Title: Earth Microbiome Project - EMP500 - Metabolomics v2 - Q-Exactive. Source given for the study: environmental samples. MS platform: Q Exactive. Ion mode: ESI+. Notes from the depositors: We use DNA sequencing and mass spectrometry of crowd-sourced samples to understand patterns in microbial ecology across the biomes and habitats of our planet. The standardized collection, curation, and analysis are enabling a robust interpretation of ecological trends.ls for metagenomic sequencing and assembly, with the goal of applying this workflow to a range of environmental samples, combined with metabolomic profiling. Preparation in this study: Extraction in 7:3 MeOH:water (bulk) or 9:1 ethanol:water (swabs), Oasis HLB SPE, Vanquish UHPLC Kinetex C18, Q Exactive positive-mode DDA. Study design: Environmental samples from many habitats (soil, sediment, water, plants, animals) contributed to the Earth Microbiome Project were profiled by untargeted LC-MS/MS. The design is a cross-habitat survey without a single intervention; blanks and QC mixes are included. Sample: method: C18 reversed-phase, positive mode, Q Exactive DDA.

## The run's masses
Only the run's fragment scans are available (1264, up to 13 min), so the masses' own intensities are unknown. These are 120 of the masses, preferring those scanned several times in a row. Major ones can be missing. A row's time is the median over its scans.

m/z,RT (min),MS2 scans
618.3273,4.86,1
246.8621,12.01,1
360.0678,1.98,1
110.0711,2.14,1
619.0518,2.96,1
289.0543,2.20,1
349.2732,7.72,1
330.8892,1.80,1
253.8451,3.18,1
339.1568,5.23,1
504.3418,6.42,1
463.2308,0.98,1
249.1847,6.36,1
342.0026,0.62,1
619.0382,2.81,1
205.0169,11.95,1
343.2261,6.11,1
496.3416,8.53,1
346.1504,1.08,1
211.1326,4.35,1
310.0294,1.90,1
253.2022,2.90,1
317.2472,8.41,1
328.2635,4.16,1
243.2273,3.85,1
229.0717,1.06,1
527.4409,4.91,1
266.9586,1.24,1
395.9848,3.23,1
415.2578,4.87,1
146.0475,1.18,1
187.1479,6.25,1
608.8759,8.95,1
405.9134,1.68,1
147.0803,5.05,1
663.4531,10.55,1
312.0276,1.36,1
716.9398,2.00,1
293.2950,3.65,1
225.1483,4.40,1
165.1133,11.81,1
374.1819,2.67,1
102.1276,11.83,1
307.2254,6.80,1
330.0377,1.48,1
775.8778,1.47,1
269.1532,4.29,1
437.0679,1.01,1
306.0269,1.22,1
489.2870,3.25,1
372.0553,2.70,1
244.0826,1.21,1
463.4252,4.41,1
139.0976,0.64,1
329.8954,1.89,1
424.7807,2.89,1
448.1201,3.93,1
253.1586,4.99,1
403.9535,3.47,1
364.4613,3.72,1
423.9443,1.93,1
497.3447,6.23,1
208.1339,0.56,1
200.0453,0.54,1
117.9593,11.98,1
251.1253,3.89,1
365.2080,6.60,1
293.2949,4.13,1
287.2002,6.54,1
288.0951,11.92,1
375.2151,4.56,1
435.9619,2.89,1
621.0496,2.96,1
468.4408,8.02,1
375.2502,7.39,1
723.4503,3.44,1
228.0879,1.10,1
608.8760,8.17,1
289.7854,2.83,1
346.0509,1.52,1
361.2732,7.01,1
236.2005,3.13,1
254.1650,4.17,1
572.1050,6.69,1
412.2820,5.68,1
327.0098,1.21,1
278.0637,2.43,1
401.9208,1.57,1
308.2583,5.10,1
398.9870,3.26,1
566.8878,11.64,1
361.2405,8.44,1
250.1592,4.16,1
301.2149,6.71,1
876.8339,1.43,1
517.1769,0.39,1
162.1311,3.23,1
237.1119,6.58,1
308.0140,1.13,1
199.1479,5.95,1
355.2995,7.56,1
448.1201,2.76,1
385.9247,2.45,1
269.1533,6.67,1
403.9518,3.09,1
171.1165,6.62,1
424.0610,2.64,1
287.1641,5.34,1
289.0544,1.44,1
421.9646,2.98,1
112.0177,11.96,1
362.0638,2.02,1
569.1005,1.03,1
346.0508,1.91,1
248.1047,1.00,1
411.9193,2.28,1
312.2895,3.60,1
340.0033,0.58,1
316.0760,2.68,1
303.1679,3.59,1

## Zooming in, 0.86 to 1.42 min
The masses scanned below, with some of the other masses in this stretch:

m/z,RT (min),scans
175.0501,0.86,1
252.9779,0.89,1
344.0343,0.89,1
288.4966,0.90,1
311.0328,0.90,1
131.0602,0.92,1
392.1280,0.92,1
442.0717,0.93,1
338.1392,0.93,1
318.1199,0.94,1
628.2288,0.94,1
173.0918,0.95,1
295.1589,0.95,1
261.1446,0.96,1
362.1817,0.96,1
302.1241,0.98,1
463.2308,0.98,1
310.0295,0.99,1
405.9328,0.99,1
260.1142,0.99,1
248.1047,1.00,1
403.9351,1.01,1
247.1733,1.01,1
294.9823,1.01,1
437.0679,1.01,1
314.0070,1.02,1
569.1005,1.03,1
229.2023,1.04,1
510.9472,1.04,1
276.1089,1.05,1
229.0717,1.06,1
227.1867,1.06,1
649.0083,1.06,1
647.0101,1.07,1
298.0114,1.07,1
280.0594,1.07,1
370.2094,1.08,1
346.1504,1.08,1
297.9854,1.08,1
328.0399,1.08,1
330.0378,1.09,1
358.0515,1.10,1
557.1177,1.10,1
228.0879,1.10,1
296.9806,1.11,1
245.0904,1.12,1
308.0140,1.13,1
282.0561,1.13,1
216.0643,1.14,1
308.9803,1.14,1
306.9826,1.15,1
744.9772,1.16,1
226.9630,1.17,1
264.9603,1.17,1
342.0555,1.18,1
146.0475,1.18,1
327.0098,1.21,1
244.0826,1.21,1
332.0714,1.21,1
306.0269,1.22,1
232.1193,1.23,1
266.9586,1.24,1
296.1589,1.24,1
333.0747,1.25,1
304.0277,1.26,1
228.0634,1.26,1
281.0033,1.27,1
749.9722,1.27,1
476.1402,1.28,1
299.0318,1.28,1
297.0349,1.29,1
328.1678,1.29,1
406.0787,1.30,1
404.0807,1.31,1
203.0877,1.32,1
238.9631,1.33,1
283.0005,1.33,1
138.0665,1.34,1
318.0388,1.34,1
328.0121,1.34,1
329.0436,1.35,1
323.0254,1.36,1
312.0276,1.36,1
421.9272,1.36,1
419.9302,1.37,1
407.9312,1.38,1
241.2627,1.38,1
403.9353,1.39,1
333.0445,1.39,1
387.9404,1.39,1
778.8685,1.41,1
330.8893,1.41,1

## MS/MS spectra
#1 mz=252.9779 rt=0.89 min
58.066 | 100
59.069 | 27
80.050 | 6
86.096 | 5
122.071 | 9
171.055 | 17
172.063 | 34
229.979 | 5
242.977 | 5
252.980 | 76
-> Unknown.

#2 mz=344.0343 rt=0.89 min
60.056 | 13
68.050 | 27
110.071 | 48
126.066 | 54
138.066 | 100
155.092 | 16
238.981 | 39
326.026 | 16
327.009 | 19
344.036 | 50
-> Ion C11H15BrN5O3+, likely [M+H]+ of C11H14BrN5O3; structure open. Likely class: Carboxylic acids and derivatives.
Peak assignments:
  344.036 = C11H15BrN5O3+ precursor
  327.009 = C11H12BrN4O3+ (loss of NH3)
  238.981 = C9H8BrN2O+ (loss of C2H7N3O2)
  155.092 = C6H11N4O+ (loss of C5H4BrNO2)
  138.066 = C6H8N3O+
  126.066 = C5H8N3O+
  110.071 = C5H8N3+
  68.050 = C4H6N+

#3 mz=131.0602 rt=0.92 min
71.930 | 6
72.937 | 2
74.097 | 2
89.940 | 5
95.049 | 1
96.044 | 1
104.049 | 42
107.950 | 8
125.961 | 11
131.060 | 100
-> Ion C8H7N2+, likely [M+H]+ of C8H6N2; structure open.
Peak assignments:
  131.060 = C8H7N2+ precursor
  104.049 = C7H6N+ (loss of HCN)

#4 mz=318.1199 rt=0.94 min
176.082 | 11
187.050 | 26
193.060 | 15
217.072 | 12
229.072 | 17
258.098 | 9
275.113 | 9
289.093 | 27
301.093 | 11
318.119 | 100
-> Ion C14H16N5O4+, likely [M+H]+ of C14H15N5O4; structure open.
Peak assignments:
  318.119 = C14H16N5O4+ precursor
  301.093 = C14H13N4O4+ (loss of NH3)
  289.093 = C13H13N4O4+ (loss of CH3N)
  275.113 = C13H15N4O3+ (loss of HNCO)
  258.098 = C12H12N5O2+ (loss of C2H4O2)
  229.072 = C11H9N4O2+ (loss of C3H7NO2)
  217.072 = C10H9N4O2+ (loss of C4H7NO2)
  193.060 = C9H9N2O3+ (loss of C5H7N3O)
  187.050 = C10H7N2O2+ (loss of C4H9N3O2)
  176.082 = C9H10N3O+ (loss of C5H6N2O3)

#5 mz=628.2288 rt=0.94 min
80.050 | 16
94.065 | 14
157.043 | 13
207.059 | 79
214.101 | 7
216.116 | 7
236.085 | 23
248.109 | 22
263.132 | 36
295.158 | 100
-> Small ions: 94.065 C6H8N+, 80.050 C5H6N+.

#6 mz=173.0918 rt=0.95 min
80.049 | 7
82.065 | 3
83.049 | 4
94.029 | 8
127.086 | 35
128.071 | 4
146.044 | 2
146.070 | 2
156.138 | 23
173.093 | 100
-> Ion C7H13N2O3+, likely [M+H]+ of C7H12N2O3; structure open. Likely class: Carboxylic acids and derivatives.
Peak assignments:
  173.093 = C7H13N2O3+ precursor
  128.071 = C6H10NO2+ (loss of CH3NO)
  127.086 = C6H11N2O+ (loss of CH2O2)
  94.029 = C5H4NO+
  83.049 = C5H7O+ (loss of C2H6N2O2)
  82.065 = C5H8N+ (loss of C2H5NO3)
  80.049 = C5H6N+ (loss of C2H7NO3)

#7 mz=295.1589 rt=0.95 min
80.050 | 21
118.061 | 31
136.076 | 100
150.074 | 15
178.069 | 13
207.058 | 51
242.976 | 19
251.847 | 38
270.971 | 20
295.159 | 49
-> Small ions: 136.076 C8H10NO+, 80.050 C5H6N+. Commonly read as 136.076 (tyrosine immonium), though other structures fit.

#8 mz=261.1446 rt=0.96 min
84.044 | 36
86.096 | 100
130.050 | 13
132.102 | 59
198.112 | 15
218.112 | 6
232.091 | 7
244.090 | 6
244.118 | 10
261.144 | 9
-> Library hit: gamma-Glutamylleucine; C11H20N2O5; [M+H]+; O=C(O)C(CC(C)C)N=C(O)CCC(N)C(=O)O. Stereochemistry is not determined. Compound class: Organic acids and derivatives > Carboxylic acids and derivatives.
Peak assignments:
  261.144 = C11H21N2O5+ precursor
  244.118 = C11H18NO5+ (loss of NH3)
  198.112 = C10H16NO3+ (loss of CH5NO2)
  132.102 = C6H14NO2+ (loss of C5H7NO3)
  130.050 = C5H8NO3+ (loss of C6H13NO2)
  86.096 = C5H12N+ (loss of C6H9NO5)
  84.044 = C4H6NO+ (loss of C7H15NO4)

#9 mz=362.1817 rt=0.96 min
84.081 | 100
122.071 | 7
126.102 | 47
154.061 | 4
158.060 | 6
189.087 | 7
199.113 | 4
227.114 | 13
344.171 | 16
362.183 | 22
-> Ion C17H24N5O4+, likely [M+H]+ of C17H23N5O4; structure open.
Peak assignments:
  362.183 = C17H24N5O4+ precursor
  344.171 = C17H22N5O3+ (loss of H2O)
  227.114 = C9H15N4O3+ (loss of C8H9NO)
  189.087 = C7H13N2O4+ (loss of C10H11N3)
  158.060 = C10H8NO+
  154.061 = C6H8N3O2+
  126.102 = C6H12N3+
  122.071 = C6H8N3+
  84.081 = C5H10N+

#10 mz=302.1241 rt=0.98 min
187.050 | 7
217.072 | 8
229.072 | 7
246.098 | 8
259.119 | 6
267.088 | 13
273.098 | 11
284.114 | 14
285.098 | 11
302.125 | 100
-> Ion C14H16N5O3+, likely [M+H]+ of C14H15N5O3; structure open.
Peak assignments:
  302.125 = C14H16N5O3+ precursor
  285.098 = C14H13N4O3+ (loss of NH3)
  284.114 = C14H14N5O2+ (loss of H2O)
  273.098 = C13H13N4O3+ (loss of CH3N)
  267.088 = C14H11N4O2+ (loss of H2O + NH3)
  259.119 = C13H15N4O2+ (loss of HNCO)
  246.098 = C11H12N5O2+ (loss of C3H4O)
  229.072 = C11H9N4O2+ (loss of C3H7NO)
  217.072 = C10H9N4O2+ (loss of C4H7NO)
  187.050 = C10H7N2O2+ (loss of C4H9N3O)

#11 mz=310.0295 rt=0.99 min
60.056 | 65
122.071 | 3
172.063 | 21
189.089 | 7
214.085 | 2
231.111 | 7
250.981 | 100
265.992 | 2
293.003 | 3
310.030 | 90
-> Ion C11H13BrN5O+, likely [M+H]+ of C11H12BrN5O; structure open.
Ranked candidates for C11H12BrN5O [M+H]+:
  Monobromoisophakellin, NC1=NC23CCCN2C(=O)c2[nH]cc(Br)c2C3N1 (0.26)
  monobromophakellin, NC1=NC23CCCN2C(=O)c2cc(Br)cn2C3N1 (0.04)
  none of these (0.70)
Peak assignments:
  310.030 = C11H13BrN5O+ precursor
  250.981 = C10H8BrN2O+ (loss of CH5N3)
  172.063 = C10H8N2O+•

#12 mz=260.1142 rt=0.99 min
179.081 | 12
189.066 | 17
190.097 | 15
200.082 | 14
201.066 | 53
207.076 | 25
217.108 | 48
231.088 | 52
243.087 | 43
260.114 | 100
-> Ion C12H14N5O2+, likely [M+H]+ of C12H13N5O2; structure open.
Ranked candidates for C12H13N5O2 [M+H]+:
  Cc1cc2c([nH]1)C(=O)NCCC2=C1N=C(N)NC1=O (0.44)
  none of these (0.56)
Peak assignments:
  260.114 = C12H14N5O2+ precursor
  243.087 = C12H11N4O2+ (loss of NH3)
  231.088 = C11H11N4O2+ (loss of CH3N)
  217.108 = C11H13N4O+ (loss of HNCO)
  201.066 = C11H9N2O2+ (loss of CH5N3)
  200.082 = C11H10N3O+ (loss of CH4N2O)
  190.097 = C10H12N3O+ (loss of C2H2N2O)
  189.066 = C10H9N2O2+ (loss of C2H5N3)
  179.081 = C9H11N2O2+ (loss of C3H3N3)

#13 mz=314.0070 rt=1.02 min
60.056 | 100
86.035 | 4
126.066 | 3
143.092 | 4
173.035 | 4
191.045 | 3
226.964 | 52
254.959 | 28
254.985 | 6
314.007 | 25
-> Tentative formulas, best first: C10H8N3O7S+, score 0.12.

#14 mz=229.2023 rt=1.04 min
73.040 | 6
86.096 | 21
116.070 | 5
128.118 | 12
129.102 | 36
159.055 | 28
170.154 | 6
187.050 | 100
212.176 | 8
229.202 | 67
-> Composition C11H25N4O+; not identified further. This scan alone may not settle the call.

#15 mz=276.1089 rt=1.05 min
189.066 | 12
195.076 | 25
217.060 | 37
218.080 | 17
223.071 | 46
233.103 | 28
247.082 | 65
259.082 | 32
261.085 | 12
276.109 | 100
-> Ion C12H14N5O3+, likely [M+H]+ of C12H13N5O3; structure open.
Peak assignments:
  276.109 = C12H14N5O3+ precursor
  261.085 = C11H11N5O3+•
  259.082 = C12H11N4O3+ (loss of NH3)
  247.082 = C11H11N4O3+ (loss of CH3N)
  233.103 = C11H13N4O2+ (loss of HNCO)
  218.080 = C10H10N4O2+•
  217.060 = C11H9N2O3+ (loss of CH5N3)
  195.076 = C9H11N2O3+ (loss of C3H3N3)
  189.066 = C10H9N2O2+ (loss of C2H5N3O)

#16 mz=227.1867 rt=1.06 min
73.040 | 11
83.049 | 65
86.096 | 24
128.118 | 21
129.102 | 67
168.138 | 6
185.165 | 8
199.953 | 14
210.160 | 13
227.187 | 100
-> Ion C11H23N4O+, likely [M+H]+ of C11H22N4O; structure open.
Ranked candidates for C11H22N4O [M+H]+:
  CC(C)=CC(=O)NCCCCCNC(=N)N (in silico) (0.15)
  none of these (0.85)
Peak assignments:
  227.187 = C11H23N4O+ precursor
  210.160 = C11H20N3O+ (loss of NH3)
  185.165 = C10H21N2O+ (loss of CH2N2)
  168.138 = C10H18NO+ (loss of CH5N3)
  129.102 = C6H13N2O+ (loss of C5H10N2)
  128.118 = C6H14N3+ (loss of C5H9NO)
  86.096 = C5H12N+ (loss of C6H11N3O)
  83.049 = C5H7O+ (loss of C6H16N4)
  73.040 = C2H5N2O+ (loss of C9H18N2)

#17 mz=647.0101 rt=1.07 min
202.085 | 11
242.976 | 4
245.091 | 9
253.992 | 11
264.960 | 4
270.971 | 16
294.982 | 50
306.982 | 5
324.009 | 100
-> Composition C22H21Br2N10O4+; not identified further.
Peak assignments:
  324.009 = C11H11BrN5O2+
  306.982 = C11H8BrN4O2+
  294.982 = C10H8BrN4O2+
  270.971 = C9H8BrN2O3+
  253.992 = C9H9BrN3O+
  202.085 = C10H10N4O+•

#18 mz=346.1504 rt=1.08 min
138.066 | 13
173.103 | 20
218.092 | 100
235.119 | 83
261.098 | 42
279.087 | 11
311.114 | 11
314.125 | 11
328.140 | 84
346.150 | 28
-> Composition C16H20N5O4+; not identified further.
Peak assignments:
  346.150 = C16H20N5O4+ precursor
  328.140 = C16H18N5O3+ (loss of H2O)
  314.125 = C15H16N5O3+ (loss of CH4O)
  311.114 = C16H15N4O3+ (loss of H2O + NH3)
  279.087 = C15H11N4O2+
  261.098 = C12H13N4O3+ (loss of C4H7NO)
  235.119 = C11H15N4O2+ (loss of C5H5NO2)
  218.092 = C11H12N3O2+ (loss of C5H8N2O2)
  173.103 = C6H13N4O2+ (loss of C10H7NO2)
  138.066 = C6H8N3O+

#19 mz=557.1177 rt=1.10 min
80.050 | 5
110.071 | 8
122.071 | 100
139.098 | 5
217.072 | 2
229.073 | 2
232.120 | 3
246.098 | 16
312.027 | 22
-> Small ions: 139.098 C6H11N4+, 122.071 C6H8N3+, 110.071 C5H8N3+, 80.050 C5H6N+.

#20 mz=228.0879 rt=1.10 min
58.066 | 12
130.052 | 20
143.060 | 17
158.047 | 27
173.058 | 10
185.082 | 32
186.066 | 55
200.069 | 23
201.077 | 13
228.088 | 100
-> Composition C11H10N5O+; not identified further.
Peak assignments:
  228.088 = C11H10N5O+ precursor
  201.077 = C10H9N4O+ (loss of HCN)
  200.069 = C10H8N4O+•
  186.066 = C10H8N3O+ (loss of CH2N2)
  185.082 = C10H9N4+ (loss of HNCO)
  173.058 = C9H7N3O+•
  158.047 = C9H6N2O+•
  143.060 = C9H7N2+ (loss of C2H3N3O)
  130.052 = C8H6N2+•

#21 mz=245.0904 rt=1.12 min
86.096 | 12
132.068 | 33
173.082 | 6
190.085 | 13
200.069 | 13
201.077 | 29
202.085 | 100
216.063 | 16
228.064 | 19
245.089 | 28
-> Losses from the precursor: NH3 to 228.064, HNCO to 202.085, CH3NO to 200.069. Small ions: 173.082 C9H9N4+, 86.096 C5H12N+.

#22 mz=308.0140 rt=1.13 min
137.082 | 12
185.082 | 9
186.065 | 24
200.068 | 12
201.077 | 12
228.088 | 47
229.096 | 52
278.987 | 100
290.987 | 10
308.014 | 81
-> Ion C11H11BrN5O+, likely [M+H]+ of C11H10BrN5O; structure open.
Ranked candidates for C11H10BrN5O [M+H]+:
  2-debromostevensine, N=c1[nH]cc(C2=CCNC(=O)c3[nH]cc(Br)c32)[nH]1 (0.11)
  O=C1CN=c2c(Br)c(NC3=NCCN3)ccc2=N1 (0.04)
  none of these (0.85)
Peak assignments:
  308.014 = C11H11BrN5O+ precursor
  290.987 = C11H8BrN4O+ (loss of NH3)
  278.987 = C10H8BrN4O+ (loss of CH3N)
  229.096 = C11H11N5O+•
  228.088 = C11H10N5O+ (loss of HBr)
  201.077 = C10H9N4O+ (loss of CH2BrN)
  200.068 = C10H8N4O+•
  186.065 = C10H8N3O+ (loss of CH3BrN2)
  185.082 = C10H9N4+ (loss of CH2BrNO)
  137.082 = C6H9N4+ (loss of C5H2BrNO)

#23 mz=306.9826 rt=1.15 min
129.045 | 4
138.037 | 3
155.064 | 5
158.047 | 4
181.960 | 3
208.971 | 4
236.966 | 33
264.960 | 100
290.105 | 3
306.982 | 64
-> Tentative composition C11H8BrN4O2+. This ion alone may not settle the call.
Peak assignments:
  306.982 = C11H8BrN4O2+ precursor
  264.960 = C10H6BrN2O2+ (loss of CH2N2)
  236.966 = C9H6BrN2O+ (loss of C2H2N2O)
  208.971 = C8H6BrN2+ (loss of C3H2N2O2)
  129.045 = C8H5N2+ (loss of C3H3BrN2O2)

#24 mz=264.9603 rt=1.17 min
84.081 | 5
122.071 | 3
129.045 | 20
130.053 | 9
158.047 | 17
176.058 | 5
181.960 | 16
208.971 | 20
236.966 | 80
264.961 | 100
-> Formula only (level 4): ion C10H6BrN2O2+; adduct uncertain.
Peak assignments:
  264.961 = C10H6BrN2O2+ precursor
  236.966 = C9H6BrN2O+ (loss of CO)
  208.971 = C8H6BrN2+ (loss of C2O2)
  181.960 = C7H5BrN+ (loss of C3HNO2)
  158.047 = C9H6N2O+•
  130.053 = C8H6N2+•
  129.045 = C8H5N2+ (loss of C2HBrO2)

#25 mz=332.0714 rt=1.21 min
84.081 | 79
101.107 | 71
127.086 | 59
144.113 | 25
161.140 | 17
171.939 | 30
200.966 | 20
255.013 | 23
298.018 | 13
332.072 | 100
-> Ion C11H19BrN5O2+, likely [M+H]+ of C11H18BrN5O2; structure open. Likely class: Carboxylic acids and derivatives.
Peak assignments:
  332.072 = C11H19BrN5O2+ precursor
  255.013 = C10H12BrN2O+ (loss of CH7N3O)
  200.966 = C6H6BrN2O+ (loss of C5H13N3O)
  171.939 = C5H3BrNO+ (loss of C6H16N4O)
  161.140 = C6H17N4O+ (loss of C5H2BrNO)
  144.113 = C6H14N3O+ (loss of C5H5BrN2O)
  127.086 = C6H11N2O+
  101.107 = C5H13N2+
  84.081 = C5H10N+

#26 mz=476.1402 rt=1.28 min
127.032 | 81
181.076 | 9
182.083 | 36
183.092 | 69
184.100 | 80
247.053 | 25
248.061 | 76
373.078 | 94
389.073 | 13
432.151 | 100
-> Losses from the precursor: CO2 to 432.151. Tentative formulas, best first: C27H23N3NaO2S+, score 0.09.

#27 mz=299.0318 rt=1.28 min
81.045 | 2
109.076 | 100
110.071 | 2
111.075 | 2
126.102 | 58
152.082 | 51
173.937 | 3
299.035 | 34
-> Small ions: 109.076 C6H9N2+.

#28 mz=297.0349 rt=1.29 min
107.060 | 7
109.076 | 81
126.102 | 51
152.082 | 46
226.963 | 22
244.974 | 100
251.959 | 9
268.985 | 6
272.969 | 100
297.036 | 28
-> Small ions: 107.060 C6H7N2+.

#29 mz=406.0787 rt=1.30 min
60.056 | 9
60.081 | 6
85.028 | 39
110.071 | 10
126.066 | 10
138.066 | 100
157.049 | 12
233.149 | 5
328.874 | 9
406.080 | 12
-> Small ions: 157.049 C7H9O4+, 138.066 C6H8N3O+, 126.066 C5H8N3O+, 110.071 C5H8N3+, 85.028 C4H5O2+, 60.081 C3H10N+. Commonly read as 85.028 (the acylcarnitine marker), though other structures fit.

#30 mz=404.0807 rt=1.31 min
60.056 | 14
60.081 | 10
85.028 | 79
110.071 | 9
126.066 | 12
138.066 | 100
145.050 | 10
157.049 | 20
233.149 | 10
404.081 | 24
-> Small ions: 157.049 C7H9O4+, 145.050 C6H9O4+, 138.066 C6H8N3O+, 126.066 C5H8N3O+, 110.071 C5H8N3+, 85.028 C4H5O2+, 60.081 C3H10N+. Commonly read as 85.028 (the acylcarnitine marker), though other structures fit.

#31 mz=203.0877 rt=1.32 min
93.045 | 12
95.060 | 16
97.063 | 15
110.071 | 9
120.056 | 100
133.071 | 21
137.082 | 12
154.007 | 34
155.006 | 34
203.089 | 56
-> Small ions: 137.082 C6H9N4+.

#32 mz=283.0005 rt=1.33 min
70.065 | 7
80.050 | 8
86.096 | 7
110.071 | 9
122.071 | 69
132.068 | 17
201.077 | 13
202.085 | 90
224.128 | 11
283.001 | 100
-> Small ions: 80.050 C5H6N+, 70.065 C4H8N+.

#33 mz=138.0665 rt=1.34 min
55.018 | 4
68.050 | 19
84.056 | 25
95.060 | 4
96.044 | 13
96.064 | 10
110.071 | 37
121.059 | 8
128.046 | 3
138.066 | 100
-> Composition C6H8N3O+; not identified further.
Peak assignments:
  138.066 = C6H8N3O+ precursor
  110.071 = C5H8N3+ (loss of CO)
  96.044 = C5H6NO+ (loss of CH2N2)
  95.060 = C5H7N2+ (loss of HNCO)
  84.056 = C3H6N3+ (loss of C3H2O)
  68.050 = C4H6N+ (loss of C2H2N2O)
  55.018 = C3H3O+ (loss of C3H5N3)

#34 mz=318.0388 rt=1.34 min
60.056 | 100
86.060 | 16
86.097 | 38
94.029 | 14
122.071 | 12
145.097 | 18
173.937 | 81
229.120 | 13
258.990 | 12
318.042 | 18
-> Small ions: 122.071 C6H8N3+, 94.029 C5H4NO+, 86.097 C5H12N+, 86.060 C4H8NO+. Commonly read as 86.097 (leucine or isoleucine immonium), though other structures fit.

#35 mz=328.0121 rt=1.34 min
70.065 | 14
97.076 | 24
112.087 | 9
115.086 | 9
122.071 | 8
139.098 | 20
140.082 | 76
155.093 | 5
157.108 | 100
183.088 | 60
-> Small ions: 122.071 C6H8N3+, 115.086 C5H11N2O+, 112.087 C5H10N3+, 97.076 C5H9N2+, 70.065 C4H8N+.

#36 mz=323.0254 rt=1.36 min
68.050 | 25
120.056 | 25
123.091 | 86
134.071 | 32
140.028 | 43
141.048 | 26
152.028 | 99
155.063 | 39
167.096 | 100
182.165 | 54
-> Small ions: 120.056 C6H6N3+, 68.050 C4H6N+.

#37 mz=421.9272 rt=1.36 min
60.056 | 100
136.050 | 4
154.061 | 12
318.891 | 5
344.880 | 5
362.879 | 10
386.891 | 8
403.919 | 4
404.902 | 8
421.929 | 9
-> Tentative composition C11H12Br2N5O3+. The selected precursor is its M+2 isotope peak.

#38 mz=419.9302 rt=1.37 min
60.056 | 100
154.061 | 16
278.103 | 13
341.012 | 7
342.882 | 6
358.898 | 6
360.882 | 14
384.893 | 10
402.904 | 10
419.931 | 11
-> Ion C11H12Br2N5O3+, likely [M+H]+ of C11H11Br2N5O3; structure open.
Ranked candidates for C11H11Br2N5O3 [M+H]+:
  NC1=NC2n3c(cc(Br)c3Br)C(=O)N3CC(O)C(O)C23N1 (0.15)
  NC1=NC2c3c([nH]c(Br)c3Br)C(=O)N3CC(O)C(O)C23N1 (0.12)
  NC1=NC2(O)CC(O)CN3C(=O)c4cc(Br)c(Br)n4C32N1 (in silico) (0.05)
  N=C1NC23CC(O)CN2C(=O)c2cc(Br)c(Br)n2C3(O)N1 (in silico) (0.04)
  NC1=NC2(O)C(O)CCN3C(=O)c4cc(Br)c(Br)n4C32N1 (in silico) (0.03)
  none of these (0.61)
Peak assignments:
  419.931 = C11H12Br2N5O3+ precursor
  402.904 = C11H9Br2N4O3+ (loss of NH3)
  384.893 = C11H7Br2N4O2+ (loss of H2O + NH3)
  360.882 = C10H7Br2N2O3+ (loss of CH5N3)
  342.882 = C9H5Br2N4O+ (loss of C2H7NO2)
  154.061 = C6H8N3O2+

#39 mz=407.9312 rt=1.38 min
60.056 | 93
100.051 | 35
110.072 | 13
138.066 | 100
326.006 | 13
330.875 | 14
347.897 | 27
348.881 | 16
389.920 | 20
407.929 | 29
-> Losses from the precursor: H2O to 389.920. Small ions: 138.066 C6H8N3O+, 110.072 C5H8N3+, 100.051 C3H6N3O+. Tentative formulas, best first: C11H11BrN3O5S2+, score 0.12.

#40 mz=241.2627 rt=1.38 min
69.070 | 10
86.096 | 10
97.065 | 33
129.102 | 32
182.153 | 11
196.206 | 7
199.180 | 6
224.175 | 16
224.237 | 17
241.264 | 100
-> Losses from the precursor: NH3 to 224.237, C2H7N to 196.206. Small ions: 86.096 C5H12N+, 69.070 C5H9+. Commonly read as 86.096 (leucine or isoleucine immonium), though other structures fit.

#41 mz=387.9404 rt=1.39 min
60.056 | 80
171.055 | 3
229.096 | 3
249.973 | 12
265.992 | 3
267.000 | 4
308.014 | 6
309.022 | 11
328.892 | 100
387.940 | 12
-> Ion C11H12Br2N5O+, likely [M+H]+ of C11H11Br2N5O; structure open. Likely class: Carboxylic acids and derivatives.
Ranked candidates for C11H11Br2N5O [M+H]+:
  cylindradine A, NC1=NC2c3[nH]c(Br)c(Br)c3C(=O)N3CCCC23N1 (0.17)
  Dibromoisophakellin, N=C1NC2c3c([nH]c(Br)c3Br)C(=O)N3CCCC23N1 (0.13)
  Dibromophakellin - CASMI2016 Category 1 - Challenge 6, NC1=NC2n3c(cc(Br)c3Br)C(=O)N3CCCC23N1 (0.06)
  none of these (0.64)
Peak assignments:
  387.940 = C11H12Br2N5O+ precursor
  328.892 = C10H7Br2N2O+ (loss of CH5N3)
  309.022 = C11H12BrN5O+•
  308.014 = C11H11BrN5O+ (loss of HBr)
  249.973 = C10H7BrN2O+•

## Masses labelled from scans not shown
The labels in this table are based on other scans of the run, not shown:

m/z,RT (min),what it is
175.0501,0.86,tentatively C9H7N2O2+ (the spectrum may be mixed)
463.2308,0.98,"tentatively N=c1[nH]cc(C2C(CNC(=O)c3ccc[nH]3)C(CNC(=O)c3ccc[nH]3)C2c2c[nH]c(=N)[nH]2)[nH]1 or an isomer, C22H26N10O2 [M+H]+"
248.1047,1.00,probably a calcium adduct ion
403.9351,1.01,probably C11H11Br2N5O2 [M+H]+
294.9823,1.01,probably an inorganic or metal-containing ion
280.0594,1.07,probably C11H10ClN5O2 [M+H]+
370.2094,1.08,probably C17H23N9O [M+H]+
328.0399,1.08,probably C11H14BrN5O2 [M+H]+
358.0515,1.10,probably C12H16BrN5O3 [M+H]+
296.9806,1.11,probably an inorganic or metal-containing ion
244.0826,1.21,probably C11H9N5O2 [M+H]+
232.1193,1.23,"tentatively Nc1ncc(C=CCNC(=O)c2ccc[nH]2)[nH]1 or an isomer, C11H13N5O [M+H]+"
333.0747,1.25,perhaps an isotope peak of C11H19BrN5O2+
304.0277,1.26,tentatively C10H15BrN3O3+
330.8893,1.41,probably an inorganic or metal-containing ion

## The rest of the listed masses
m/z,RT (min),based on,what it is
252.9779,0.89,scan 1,unknown
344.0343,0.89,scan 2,probably C11H14BrN5O3 [M+H]+
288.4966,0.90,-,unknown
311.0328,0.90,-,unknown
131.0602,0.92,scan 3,probably C8H6N2 [M+H]+
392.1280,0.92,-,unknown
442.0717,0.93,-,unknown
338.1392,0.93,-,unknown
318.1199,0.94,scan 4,probably C14H15N5O4 [M+H]+
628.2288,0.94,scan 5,unknown
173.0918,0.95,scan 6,probably C7H12N2O3 [M+H]+
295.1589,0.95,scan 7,unknown
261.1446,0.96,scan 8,"putatively gamma-Glutamylleucine or an isomer, C11H20N2O5 [M+H]+"
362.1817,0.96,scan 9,probably C17H23N5O4 [M+H]+
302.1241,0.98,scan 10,probably C14H15N5O3 [M+H]+
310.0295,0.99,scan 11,probably C11H12BrN5O [M+H]+
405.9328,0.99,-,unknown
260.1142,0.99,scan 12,probably C12H13N5O2 [M+H]+
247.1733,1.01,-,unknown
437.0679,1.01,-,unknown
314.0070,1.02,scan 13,unknown
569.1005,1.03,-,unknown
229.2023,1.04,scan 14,probably C11H25N4O+
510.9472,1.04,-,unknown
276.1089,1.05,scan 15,probably C12H13N5O3 [M+H]+
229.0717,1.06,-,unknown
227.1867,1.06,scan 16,probably C11H22N4O [M+H]+
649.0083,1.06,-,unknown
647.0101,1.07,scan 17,C22H21Br2N10O4+
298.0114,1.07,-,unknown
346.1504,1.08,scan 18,C16H20N5O4+
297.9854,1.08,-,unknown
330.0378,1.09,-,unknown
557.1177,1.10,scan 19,unknown
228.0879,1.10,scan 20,C11H10N5O+
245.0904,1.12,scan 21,unknown
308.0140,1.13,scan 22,probably C11H10BrN5O [M+H]+
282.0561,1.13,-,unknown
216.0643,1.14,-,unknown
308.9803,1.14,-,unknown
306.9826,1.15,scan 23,tentatively C11H8BrN4O2+
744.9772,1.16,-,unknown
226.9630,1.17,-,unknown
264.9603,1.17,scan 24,C10H6BrN2O2+
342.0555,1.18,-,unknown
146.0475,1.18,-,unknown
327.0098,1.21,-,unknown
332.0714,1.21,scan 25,probably C11H18BrN5O2 [M+H]+
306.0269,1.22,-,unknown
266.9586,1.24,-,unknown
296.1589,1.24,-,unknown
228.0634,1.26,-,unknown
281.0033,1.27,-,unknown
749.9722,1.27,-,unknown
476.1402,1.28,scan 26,unknown
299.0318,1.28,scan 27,unknown
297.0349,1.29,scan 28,unknown
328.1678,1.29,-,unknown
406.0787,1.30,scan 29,unknown
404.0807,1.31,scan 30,unknown
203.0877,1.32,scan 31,unknown
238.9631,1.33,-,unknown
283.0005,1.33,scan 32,unknown
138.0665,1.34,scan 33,C6H8N3O+
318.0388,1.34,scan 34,unknown
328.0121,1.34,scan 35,unknown
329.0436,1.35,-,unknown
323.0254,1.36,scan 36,unknown
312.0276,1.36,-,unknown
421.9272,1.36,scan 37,perhaps an isotope peak of C11H12Br2N5O3+
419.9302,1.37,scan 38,probably C11H11Br2N5O3 [M+H]+
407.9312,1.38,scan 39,unknown
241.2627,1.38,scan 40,unknown
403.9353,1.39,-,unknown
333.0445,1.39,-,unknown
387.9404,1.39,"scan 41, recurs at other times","probably C11H11Br2N5O [M+H]+ (perhaps background, or a peak's tail)"
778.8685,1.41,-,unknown